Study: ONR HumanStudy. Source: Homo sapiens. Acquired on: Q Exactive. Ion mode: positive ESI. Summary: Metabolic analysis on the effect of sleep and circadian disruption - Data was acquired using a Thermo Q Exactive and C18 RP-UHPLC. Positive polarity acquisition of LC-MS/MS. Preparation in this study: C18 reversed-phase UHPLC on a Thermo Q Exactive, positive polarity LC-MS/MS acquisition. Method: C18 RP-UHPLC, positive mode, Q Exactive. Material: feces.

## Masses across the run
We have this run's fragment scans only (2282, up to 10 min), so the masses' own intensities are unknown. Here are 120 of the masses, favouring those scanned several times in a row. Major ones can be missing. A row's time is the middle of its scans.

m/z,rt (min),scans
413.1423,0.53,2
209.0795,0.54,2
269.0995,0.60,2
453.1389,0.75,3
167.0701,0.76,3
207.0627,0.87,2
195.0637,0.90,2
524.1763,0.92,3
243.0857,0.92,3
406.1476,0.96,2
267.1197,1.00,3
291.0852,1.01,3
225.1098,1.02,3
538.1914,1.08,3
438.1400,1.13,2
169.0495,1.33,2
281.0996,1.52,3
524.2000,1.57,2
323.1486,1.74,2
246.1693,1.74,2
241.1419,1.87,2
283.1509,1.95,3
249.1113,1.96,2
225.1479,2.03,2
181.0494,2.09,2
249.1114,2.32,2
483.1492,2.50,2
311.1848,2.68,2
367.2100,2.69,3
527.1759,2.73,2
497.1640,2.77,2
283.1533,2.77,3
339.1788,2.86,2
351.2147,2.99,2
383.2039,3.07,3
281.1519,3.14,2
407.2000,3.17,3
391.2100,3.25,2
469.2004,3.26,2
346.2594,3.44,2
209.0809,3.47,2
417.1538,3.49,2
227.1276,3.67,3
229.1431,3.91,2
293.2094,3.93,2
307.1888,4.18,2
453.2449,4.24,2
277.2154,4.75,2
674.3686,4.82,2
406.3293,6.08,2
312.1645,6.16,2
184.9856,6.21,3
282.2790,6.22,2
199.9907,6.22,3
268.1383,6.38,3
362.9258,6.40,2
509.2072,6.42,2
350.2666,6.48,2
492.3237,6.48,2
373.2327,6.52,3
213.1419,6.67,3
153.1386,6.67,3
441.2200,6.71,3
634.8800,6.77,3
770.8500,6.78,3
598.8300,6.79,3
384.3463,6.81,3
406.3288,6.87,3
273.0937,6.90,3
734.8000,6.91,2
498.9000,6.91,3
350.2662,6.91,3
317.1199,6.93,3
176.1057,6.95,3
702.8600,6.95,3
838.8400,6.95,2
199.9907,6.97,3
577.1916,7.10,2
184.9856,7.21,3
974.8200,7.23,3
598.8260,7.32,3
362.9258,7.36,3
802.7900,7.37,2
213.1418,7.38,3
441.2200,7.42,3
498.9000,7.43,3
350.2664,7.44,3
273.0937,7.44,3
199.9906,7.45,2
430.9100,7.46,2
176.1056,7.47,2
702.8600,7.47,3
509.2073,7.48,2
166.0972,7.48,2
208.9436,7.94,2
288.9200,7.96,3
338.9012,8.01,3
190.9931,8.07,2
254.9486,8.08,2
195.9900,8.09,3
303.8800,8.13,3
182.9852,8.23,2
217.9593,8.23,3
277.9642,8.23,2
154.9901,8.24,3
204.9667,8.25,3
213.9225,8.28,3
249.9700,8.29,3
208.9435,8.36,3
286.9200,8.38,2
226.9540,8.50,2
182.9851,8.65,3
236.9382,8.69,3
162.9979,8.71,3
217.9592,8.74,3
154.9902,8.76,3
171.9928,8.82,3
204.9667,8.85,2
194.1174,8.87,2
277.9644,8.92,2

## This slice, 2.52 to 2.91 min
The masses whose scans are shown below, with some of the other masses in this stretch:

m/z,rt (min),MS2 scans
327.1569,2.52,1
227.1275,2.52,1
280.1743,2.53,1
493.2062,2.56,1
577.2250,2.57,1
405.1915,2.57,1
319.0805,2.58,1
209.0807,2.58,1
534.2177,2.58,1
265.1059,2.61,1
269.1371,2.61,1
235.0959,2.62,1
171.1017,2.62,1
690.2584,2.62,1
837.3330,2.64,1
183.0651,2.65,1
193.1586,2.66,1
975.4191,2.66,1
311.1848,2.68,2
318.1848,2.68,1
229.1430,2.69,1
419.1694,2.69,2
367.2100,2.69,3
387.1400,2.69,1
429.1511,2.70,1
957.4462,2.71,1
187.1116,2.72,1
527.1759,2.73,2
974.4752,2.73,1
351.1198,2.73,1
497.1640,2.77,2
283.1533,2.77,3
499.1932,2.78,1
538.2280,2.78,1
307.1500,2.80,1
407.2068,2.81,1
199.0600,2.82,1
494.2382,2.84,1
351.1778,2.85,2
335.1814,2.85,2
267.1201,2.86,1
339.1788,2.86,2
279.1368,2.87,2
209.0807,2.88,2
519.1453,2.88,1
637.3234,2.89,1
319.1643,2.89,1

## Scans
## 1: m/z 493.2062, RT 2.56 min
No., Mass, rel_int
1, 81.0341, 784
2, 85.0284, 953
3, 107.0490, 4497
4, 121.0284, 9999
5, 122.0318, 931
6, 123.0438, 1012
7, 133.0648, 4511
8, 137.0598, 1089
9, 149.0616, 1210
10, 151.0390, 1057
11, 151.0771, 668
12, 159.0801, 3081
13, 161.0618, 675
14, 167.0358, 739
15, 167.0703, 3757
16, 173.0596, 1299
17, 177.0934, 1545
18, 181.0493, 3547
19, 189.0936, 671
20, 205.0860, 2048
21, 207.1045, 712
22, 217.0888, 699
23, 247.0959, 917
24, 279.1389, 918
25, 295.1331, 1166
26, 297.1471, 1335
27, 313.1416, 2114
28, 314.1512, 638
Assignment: Likely formula C25H32O10 ([M+H]+, ion C25H33O10+). (p = 0.78).
Assigned peaks:
- 313.1416: C19H21O4+
- 297.1471: C19H21O3+
- 295.1331: C19H19O3+
- 279.1389: C19H19O2+
- 247.0959: C14H15O4+
- 205.0860: C12H13O3+
- 181.0493: C9H9O4+
- 173.0596: C11H9O2+
- 167.0703: C9H11O3+
- 159.0801: C11H11O+
- 151.0390: C8H7O3+
- 137.0598: C8H9O2+
- 133.0648: C9H9O+
- 123.0438: C7H7O2+
- 121.0284: C7H5O2+
- 107.0490: C7H7O+
- 85.0284: C4H5O2+
- 81.0341: C5H5O+

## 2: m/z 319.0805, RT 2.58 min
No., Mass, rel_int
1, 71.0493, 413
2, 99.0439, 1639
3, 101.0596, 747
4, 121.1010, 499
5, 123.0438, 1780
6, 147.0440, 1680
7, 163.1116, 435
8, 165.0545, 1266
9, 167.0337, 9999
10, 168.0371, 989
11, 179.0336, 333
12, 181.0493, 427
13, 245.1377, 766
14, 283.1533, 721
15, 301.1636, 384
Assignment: Likely formula C16H14O7 ([M+H]+, ion C16H15O7+). (p = 0.97). Likely class: Flavonoids.
Structure candidates for C16H14O7 [M+H]+, most likely first:
- 0.09 O=Cc1c(O)cc(O)c2c1OC(c1ccc(O)c(O)c1)C(O)C2
- 0.08 O=Cc1c(O)cc2c(c1O)CC(O)C(c1ccc(O)c(O)c1)O2
- 0.83 none of these
Assigned peaks:
- 181.0493: C9H9O4+
- 167.0337: C8H7O4+
- 165.0545: C9H9O3+
- 147.0440: C9H7O2+
- 123.0438: C7H7O2+
- 101.0596: C5H9O2+
- 99.0439: C5H7O2+
- 71.0493: C4H7O+

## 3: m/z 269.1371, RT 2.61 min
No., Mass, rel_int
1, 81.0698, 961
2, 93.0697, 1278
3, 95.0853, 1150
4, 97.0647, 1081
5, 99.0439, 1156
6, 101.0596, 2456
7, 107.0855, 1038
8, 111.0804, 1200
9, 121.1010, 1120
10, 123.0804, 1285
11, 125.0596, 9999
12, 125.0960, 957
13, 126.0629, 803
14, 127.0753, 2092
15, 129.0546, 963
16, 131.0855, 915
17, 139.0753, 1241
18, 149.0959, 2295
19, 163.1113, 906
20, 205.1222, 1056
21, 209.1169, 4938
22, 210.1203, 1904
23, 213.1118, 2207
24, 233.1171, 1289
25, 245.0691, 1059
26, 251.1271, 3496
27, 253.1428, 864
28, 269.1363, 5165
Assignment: Composition C14H21O5+; not identified further. (p = 0.93).
Assigned peaks:
- 269.1363: C14H21O5+ (precursor)
- 251.1271: C14H19O4+
- 233.1171: C14H17O3+
- 213.1118: C11H17O4+
- 209.1169: C12H17O3+
- 205.1222: C13H17O2+
- 163.1113: C11H15O+
- 149.0959: C10H13O+
- 139.0753: C8H11O2+
- 131.0855: C10H11+
- 129.0546: C6H9O3+
- 127.0753: C7H11O2+
- 125.0596: C7H9O2+
- 121.1010: C9H13+
- 111.0804: C7H11O+
- 107.0855: C8H11+
- 101.0596: C5H9O2+
- 99.0439: C5H7O2+
- 97.0647: C6H9O+
- 95.0853: C7H11+
- 93.0697: C7H9+
- 81.0698: C6H9+

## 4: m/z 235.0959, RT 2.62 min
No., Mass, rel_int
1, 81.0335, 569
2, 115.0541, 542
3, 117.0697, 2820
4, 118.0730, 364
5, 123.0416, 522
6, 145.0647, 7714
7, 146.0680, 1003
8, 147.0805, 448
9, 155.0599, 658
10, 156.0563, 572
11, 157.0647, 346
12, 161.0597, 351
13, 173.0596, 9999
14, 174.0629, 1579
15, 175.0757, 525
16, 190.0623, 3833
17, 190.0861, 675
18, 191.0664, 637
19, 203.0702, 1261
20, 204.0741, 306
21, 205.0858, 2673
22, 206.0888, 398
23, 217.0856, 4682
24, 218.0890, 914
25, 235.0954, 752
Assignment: Composition C13H15O4+; not identified further. (p = 1.00).
Assigned peaks:
- 235.0954: C13H15O4+ (precursor)
- 217.0856: C13H13O3+
- 205.0858: C12H13O3+
- 203.0702: C12H11O3+
- 175.0757: C11H11O2+
- 173.0596: C11H9O2+
- 147.0805: C10H11O+
- 145.0647: C10H9O+
- 117.0697: C9H9+
- 115.0541: C9H7+
- 81.0335: C5H5O+

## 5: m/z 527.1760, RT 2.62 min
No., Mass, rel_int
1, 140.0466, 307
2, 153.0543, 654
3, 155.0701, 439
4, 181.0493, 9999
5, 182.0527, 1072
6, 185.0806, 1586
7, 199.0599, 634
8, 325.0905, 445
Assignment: Tentatively COc1cc(C(=O)OCC2OC(Oc3cc(OC)c(OC)c(OC)c3)C(O)C(O)C2O)cc(OC)c1O or a related isomer (C24H30O13, [M+H]+). (p = 0.53). Likely class: Tannins.
Structure candidates for C24H30O13 [M+H]+, most likely first:
- 0.12 COc1cc(C(=O)OCC2OC(Oc3cc(OC)c(OC)c(OC)c3)C(O)C(O)C2O)cc(OC)c1O
- 0.04 COc1cc(OC)c(OC2OC(COC(=O)c3cc(OC)c(O)c(OC)c3)C(O)C(O)C2O)c(OC)c1 (in silico)
- 0.84 none of these
Assigned peaks:
- 325.0905: C15H17O8+
- 199.0599: C9H11O5+
- 185.0806: C9H13O4+
- 181.0493: C9H9O4+
- 155.0701: C8H11O3+
- 153.0543: C8H9O3+

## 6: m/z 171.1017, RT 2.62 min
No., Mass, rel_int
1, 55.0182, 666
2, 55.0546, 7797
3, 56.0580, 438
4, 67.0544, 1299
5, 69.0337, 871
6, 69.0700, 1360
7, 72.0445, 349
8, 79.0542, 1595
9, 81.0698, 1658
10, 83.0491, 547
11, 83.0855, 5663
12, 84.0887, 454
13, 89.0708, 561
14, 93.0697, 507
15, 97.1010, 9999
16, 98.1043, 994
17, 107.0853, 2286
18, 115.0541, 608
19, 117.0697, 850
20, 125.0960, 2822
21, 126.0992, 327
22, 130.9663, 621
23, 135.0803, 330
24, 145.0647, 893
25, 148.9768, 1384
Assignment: Composition C9H15O3+; not identified further. (p = 1.00). Likely class: Lactones.
Assigned peaks:
- 117.0697: C9H9+
- 107.0853: C8H11+
- 97.1010: C7H13+
- 93.0697: C7H9+
- 83.0855: C6H11+
- 83.0491: C5H7O+
- 81.0698: C6H9+
- 79.0542: C6H7+
- 69.0700: C5H9+
- 69.0337: C4H5O+
- 67.0544: C5H7+
- 55.0546: C4H7+
- 55.0182: C3H3O+

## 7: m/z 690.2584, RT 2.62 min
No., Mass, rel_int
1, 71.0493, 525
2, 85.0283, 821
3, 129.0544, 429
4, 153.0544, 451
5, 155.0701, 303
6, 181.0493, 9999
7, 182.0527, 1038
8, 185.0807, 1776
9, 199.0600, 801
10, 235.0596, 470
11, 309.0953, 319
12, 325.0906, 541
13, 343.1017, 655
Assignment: Likely formula C30H40O17 ([M+NH4]+, ion C30H44NO17+). (p = 0.99). Likely class: Tannins.
Structure candidates for C30H40O17 [M+NH4]+, most likely first:
- 0.07 COc1cc(OC)c(OC2OC(COC(=O)c3cc(OC)c(OC4OC(C)C(O)C(O)C4O)c(OC)c3)C(O)C(O)C2O)c(OC)c1 (in silico)
- 0.06 COc1cc(OC2OC(COC(=O)c3cc(OC)c(OC4OC(C)C(O)C(O)C4O)c(OC)c3)C(O)C(O)C2O)cc(OC)c1OC (in silico)
- 0.87 none of these
Assigned peaks:
- 343.1017: C15H19O9+
- 325.0906: C15H17O8+
- 235.0596: C12H11O5+
- 199.0600: C9H11O5+
- 185.0807: C9H13O4+
- 181.0493: C9H9O4+
- 153.0544: C8H9O3+
- 129.0544: C6H9O3+
- 85.0283: C4H5O2+
- 71.0493: C4H7O+

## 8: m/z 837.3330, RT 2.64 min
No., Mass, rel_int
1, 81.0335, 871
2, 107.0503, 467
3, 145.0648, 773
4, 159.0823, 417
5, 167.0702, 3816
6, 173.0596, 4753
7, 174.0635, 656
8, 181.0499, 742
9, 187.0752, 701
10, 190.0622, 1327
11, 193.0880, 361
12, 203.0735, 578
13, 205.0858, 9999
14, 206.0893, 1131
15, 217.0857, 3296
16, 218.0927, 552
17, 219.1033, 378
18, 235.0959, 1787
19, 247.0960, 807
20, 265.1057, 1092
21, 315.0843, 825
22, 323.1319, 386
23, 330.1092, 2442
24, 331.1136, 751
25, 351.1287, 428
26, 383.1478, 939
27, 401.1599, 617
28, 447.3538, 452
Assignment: Composition C44H53O16+; not identified further. (p = 1.00).
Assigned peaks:
- 401.1599: C22H25O7+
- 383.1478: C22H23O6+
- 351.1287: C14H23O10+
- 315.0843: C17H15O6+
- 265.1057: C14H17O5+
- 247.0960: C14H15O4+
- 235.0959: C13H15O4+
- 217.0857: C13H13O3+
- 205.0858: C12H13O3+
- 187.0752: C12H11O2+
- 181.0499: C9H9O4+
- 173.0596: C11H9O2+
- 167.0702: C9H11O3+
- 145.0648: C10H9O+
- 107.0503: C7H7O+
- 81.0335: C5H5O+

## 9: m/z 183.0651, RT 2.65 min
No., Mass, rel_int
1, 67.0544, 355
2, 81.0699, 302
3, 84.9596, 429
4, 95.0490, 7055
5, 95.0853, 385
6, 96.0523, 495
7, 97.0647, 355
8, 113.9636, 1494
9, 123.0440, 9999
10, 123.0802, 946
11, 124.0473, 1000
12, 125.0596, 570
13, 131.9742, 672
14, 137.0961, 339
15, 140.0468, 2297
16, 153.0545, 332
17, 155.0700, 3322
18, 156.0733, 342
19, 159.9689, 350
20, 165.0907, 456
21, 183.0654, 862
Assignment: Likely formula C9H10O4 ([M+H]+, ion C9H11O4+). (p = 0.97).
Structure candidates for C9H10O4 [M+H]+, most likely first:
- 0.14 Syringaldehyde, COc1cc(C=O)cc(OC)c1O
- 0.03 5-hydroxy-2,4-dimethoxybenzaldehyde, COc1cc(OC)c(C=O)cc1O
- 0.03 4-hydroxy-2,5-dimethoxybenzaldehyde, COc1cc(C=O)c(OC)cc1O
- 0.80 none of these
Assigned peaks:
- 183.0654: C9H11O4+ (precursor)
- 155.0700: C8H11O3+
- 125.0596: C7H9O2+
- 123.0440: C7H7O2+
- 95.0490: C6H7O+

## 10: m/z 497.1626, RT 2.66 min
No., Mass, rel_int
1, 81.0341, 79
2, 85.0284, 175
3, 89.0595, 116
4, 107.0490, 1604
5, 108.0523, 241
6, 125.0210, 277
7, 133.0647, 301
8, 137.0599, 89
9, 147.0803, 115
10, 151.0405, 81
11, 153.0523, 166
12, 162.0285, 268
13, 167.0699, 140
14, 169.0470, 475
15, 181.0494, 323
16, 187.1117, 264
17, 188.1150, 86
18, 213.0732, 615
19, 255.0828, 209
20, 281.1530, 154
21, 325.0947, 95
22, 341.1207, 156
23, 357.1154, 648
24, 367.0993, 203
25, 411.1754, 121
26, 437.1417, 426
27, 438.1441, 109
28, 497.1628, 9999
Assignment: Likely formula C21H30O12 ([M+Na]+, ion C21H30NaO12+). (p = 0.97).
Assigned peaks:
- 497.1628: C21H30NaO12+ (precursor)
- 437.1417: C19H26NaO10+
- 255.0828: C10H16NaO6+
- 213.0732: C8H14NaO5+
- 187.1117: C13H15O+
- 181.0494: C9H9O4+
- 169.0470: C6H10NaO4+
- 167.0699: C9H11O3+
- 153.0523: C6H10NaO3+
- 147.0803: C10H11O+
- 137.0599: C8H9O2+
- 133.0647: C9H9O+
- 125.0210: C4H6NaO3+
- 107.0490: C7H7O+
- 89.0595: C4H9O2+
- 85.0284: C4H5O2+
- 81.0341: C5H5O+

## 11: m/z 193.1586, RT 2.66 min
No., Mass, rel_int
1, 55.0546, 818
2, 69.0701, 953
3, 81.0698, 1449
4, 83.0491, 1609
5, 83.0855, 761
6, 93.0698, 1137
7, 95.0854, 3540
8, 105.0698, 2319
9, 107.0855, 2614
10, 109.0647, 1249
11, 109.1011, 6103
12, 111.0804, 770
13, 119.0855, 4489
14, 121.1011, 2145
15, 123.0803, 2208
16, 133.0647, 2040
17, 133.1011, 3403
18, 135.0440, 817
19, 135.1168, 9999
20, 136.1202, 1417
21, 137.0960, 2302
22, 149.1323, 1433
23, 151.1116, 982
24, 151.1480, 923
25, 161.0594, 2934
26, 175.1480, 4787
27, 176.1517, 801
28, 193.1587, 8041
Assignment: Composition C13H21O+; not identified further. (p = 1.00).
Assigned peaks:
- 193.1587: C13H21O+ (precursor)
- 175.1480: C13H19+
- 151.1480: C11H19+
- 151.1116: C10H15O+
- 149.1323: C11H17+
- 137.0960: C9H13O+
- 135.1168: C10H15+
- 133.1011: C10H13+
- 121.1011: C9H13+
- 119.0855: C9H11+
- 111.0804: C7H11O+
- 109.1011: C8H13+
- 109.0647: C7H9O+
- 107.0855: C8H11+
- 105.0698: C8H9+
- 95.0854: C7H11+
- 93.0698: C7H9+
- 83.0855: C6H11+
- 83.0491: C5H7O+
- 81.0698: C6H9+
- 69.0701: C5H9+
- 55.0546: C4H7+

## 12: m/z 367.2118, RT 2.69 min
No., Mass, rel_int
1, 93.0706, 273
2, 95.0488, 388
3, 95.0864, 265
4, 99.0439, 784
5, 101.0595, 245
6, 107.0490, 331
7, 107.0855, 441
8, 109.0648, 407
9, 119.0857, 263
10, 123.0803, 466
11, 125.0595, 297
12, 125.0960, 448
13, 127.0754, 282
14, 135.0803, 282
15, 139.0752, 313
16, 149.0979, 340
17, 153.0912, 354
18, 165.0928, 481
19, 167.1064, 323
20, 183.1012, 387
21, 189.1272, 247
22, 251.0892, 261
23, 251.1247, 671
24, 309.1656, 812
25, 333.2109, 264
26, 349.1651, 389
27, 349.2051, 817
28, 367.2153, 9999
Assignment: By mass alone: 119.0857 C9H11+, 107.0855 C8H11+, 95.0864 C7H11+, 93.0706 C7H9+. No formula scored well. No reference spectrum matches.

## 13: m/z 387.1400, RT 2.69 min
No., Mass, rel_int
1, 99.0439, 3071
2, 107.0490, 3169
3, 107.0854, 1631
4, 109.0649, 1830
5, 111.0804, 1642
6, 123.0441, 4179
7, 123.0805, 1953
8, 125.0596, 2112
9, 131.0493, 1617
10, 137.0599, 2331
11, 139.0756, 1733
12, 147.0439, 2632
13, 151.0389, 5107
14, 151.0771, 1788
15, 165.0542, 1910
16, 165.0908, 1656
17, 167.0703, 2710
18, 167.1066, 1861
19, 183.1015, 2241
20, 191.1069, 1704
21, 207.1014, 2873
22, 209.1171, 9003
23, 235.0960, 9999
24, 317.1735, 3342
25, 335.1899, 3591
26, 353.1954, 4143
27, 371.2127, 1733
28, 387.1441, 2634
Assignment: By mass alone: 107.0854 C8H11+. Candidate ion formulas, none certain: C16H23N2O9+, score 0.14; C19H24NaO7+, score 0.09; C21H23O7+, score 0.09. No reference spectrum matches.

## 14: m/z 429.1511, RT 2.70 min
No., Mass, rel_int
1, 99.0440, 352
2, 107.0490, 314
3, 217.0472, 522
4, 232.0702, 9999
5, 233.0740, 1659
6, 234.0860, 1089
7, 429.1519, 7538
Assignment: Likely formula C21H26O8 ([M+Na]+, ion C21H26NaO8+). (p = 0.95).
Structure candidates for C21H26O8 [M+Na]+, most likely first:
- 0.16 COc1cc(C(O)C(CO)Oc2c(OC)cc(C=CCO)cc2OC)ccc1O
- 0.84 none of these
Assigned peaks:
- 429.1519: C21H26NaO8+ (precursor)
- 217.0472: C10H10NaO4+

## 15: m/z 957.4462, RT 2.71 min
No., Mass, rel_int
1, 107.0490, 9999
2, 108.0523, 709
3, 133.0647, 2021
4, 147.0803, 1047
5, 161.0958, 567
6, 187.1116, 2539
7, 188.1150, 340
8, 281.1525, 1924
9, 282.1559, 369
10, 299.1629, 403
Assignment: Composition C50H69O18+; not identified further. (p = 0.93).
Assigned peaks:
- 299.1629: C19H23O3+
- 281.1525: C19H21O2+
- 187.1116: C13H15O+
- 161.0958: C11H13O+
- 147.0803: C10H11O+
- 133.0647: C9H9O+
- 107.0490: C7H7O+

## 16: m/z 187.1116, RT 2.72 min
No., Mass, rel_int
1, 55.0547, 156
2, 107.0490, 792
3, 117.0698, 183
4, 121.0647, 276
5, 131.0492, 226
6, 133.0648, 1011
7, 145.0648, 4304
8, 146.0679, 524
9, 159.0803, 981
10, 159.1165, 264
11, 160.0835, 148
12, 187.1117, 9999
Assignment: Composition C13H15O+; not identified further. (p = 0.97).
Assigned peaks:
- 187.1117: C13H15O+ (precursor)
- 159.1165: C12H15+
- 159.0803: C11H11O+
- 145.0648: C10H9O+
- 133.0648: C9H9O+
- 131.0492: C9H7O+
- 121.0647: C8H9O+
- 117.0698: C9H9+
- 107.0490: C7H7O+

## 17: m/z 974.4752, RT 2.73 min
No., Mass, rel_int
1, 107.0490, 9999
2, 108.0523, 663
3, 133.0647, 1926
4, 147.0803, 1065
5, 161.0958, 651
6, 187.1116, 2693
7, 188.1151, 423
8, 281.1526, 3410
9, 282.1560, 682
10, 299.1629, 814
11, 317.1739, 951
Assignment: Tentatively OCC1OC(OC(CCc2ccc(O)cc2)CC(O)CCc2ccc(O)cc2)C(O)C(O)C1O or a related isomer (C25H34O9, [2M+NH4]+). Another ion of the same compound would help confirm this. (p = 0.56).
Assigned peaks:
- 317.1739: C19H25O4+
- 299.1629: C19H23O3+
- 281.1526: C19H21O2+
- 187.1116: C13H15O+
- 161.0958: C11H13O+
- 147.0803: C10H11O+
- 133.0647: C9H9O+
- 107.0490: C7H7O+

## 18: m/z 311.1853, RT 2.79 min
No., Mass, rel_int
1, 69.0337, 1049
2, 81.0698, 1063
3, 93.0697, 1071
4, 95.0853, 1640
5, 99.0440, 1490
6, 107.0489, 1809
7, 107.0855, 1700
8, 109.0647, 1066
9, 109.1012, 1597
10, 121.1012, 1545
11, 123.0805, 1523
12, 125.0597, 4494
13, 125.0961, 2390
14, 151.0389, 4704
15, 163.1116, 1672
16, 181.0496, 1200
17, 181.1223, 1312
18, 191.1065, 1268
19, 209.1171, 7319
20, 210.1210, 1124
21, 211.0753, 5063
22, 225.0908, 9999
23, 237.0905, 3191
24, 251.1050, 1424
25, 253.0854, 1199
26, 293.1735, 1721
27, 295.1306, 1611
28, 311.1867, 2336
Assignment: Ion formula probably C17H27O5+. Another ion of the same compound would help confirm this. (p = 0.81).
Assigned peaks:
- 311.1867: C17H27O5+ (precursor)
- 293.1735: C17H25O4+
- 209.1171: C12H17O3+
- 191.1065: C12H15O2+
- 181.1223: C11H17O2+
- 181.0496: C9H9O4+
- 163.1116: C11H15O+
- 151.0389: C8H7O3+
- 125.0597: C7H9O2+
- 121.1012: C9H13+
- 109.1012: C8H13+
- 109.0647: C7H9O+
- 107.0855: C8H11+
- 107.0489: C7H7O+
- 99.0440: C5H7O2+
- 95.0853: C7H11+
- 93.0697: C7H9+
- 81.0698: C6H9+
- 69.0337: C4H5O+

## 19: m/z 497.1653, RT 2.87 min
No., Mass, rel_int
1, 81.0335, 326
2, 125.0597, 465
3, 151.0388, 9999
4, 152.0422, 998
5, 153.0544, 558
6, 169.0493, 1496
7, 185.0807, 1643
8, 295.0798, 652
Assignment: Tentatively COc1cc(C(=O)OCC2OC(Oc3cc(OC)c(OC)c(OC)c3)C(O)C(O)C2O)ccc1O or a related isomer (C23H28O12, [M+H]+). (p = 0.53). Likely class: Tannins.
Structure candidates for C23H28O12 [M+H]+, most likely first:
- 0.42 COc1cc(C(=O)OCC2OC(Oc3cc(OC)c(OC)c(OC)c3)C(O)C(O)C2O)ccc1O
- 0.58 none of these
Assigned peaks:
- 295.0798: C14H15O7+
- 185.0807: C9H13O4+
- 169.0493: C8H9O4+
- 153.0544: C8H9O3+
- 151.0388: C8H7O3+
- 125.0597: C7H9O2+

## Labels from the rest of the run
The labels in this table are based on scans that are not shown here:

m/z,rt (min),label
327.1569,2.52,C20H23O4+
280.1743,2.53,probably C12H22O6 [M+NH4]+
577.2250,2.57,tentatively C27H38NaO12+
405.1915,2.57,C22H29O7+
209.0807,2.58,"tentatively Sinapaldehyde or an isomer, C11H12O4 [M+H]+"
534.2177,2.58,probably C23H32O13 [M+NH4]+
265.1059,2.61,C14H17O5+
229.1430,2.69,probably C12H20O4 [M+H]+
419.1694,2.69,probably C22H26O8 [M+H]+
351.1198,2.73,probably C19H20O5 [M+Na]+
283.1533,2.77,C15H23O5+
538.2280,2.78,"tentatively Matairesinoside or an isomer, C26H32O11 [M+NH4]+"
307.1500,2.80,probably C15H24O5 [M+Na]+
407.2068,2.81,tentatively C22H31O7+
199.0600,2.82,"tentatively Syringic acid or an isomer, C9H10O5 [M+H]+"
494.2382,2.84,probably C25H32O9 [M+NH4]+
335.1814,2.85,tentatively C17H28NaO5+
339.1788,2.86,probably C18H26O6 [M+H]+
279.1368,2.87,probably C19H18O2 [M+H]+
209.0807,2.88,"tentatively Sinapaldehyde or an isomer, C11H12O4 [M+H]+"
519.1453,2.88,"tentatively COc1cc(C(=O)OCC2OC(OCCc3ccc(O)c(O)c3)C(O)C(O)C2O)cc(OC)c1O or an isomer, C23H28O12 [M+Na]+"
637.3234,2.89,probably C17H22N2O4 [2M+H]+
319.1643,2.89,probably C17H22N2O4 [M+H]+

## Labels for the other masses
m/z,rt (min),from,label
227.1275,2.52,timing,probably [M+H-2H2O]+ of the molecule that gives 280.1743 (C12H22O6)
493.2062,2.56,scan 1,probably C25H32O10 [M+H]+
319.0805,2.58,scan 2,probably C16H14O7 [M+H]+
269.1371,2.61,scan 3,C14H21O5+
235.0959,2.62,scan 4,C13H15O4+
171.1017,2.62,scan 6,C9H15O3+
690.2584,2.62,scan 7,probably C30H40O17 [M+NH4]+
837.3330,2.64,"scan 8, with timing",probably [2M+H]+ of the molecule that gives 419.1694 (C22H26O8)
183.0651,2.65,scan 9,probably C9H10O4 [M+H]+
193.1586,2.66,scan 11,C13H21O+
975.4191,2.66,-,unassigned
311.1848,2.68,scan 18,tentatively C17H27O5+
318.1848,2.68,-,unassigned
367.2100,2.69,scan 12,unassigned
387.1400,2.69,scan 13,unassigned
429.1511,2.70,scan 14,probably C21H26O8 [M+Na]+
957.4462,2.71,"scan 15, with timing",probably [2M+H]+ of the molecule that gives 974.4752 (C25H34O9)
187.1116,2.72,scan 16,C13H15O+
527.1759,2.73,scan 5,"tentatively COc1cc(C(=O)OCC2OC(Oc3cc(OC)c(OC)c(OC)c3)C(O)C(O)C2O)cc(OC)c1O or an isomer, C24H30O13 [M+H]+"
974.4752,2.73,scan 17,"tentatively OCC1OC(OC(CCc2ccc(O)cc2)CC(O)CCc2ccc(O)cc2)C(O)C(O)C1O or an isomer, C25H34O9 [2M+NH4]+"
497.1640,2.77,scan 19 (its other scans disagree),"tentatively COc1cc(C(=O)OCC2OC(Oc3cc(OC)c(OC)c(OC)c3)C(O)C(O)C2O)ccc1O or an isomer, C23H28O12 [M+H]+"
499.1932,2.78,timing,probably [M+Na]+ of the molecule that gives 494.2382 (C25H32O9)
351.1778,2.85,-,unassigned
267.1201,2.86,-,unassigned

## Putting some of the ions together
- At 2.53 min, 2 masses probably come from one molecule, C12H22O6: 280.1743 [M+NH4]+ and 227.1275 [M+H-2H2O]+.
- At 2.69 min, 2 masses probably come from one molecule, C22H26O8: 419.1694 [M+H]+ and 837.3330 [2M+H]+.
- At 2.73 min, 2 masses probably come from one molecule, tentatively OCC1OC(OC(CCc2ccc(O)cc2)CC(O)CCc2ccc(O)cc2)C(O)C(O)C1O or an isomer (C25H34O9): 974.4752 [2M+NH4]+ and 957.4462 [2M+H]+.
- At 2.84 min, 2 masses probably come from one molecule, C25H32O9: 494.2382 [M+NH4]+ and 499.1932 [M+Na]+.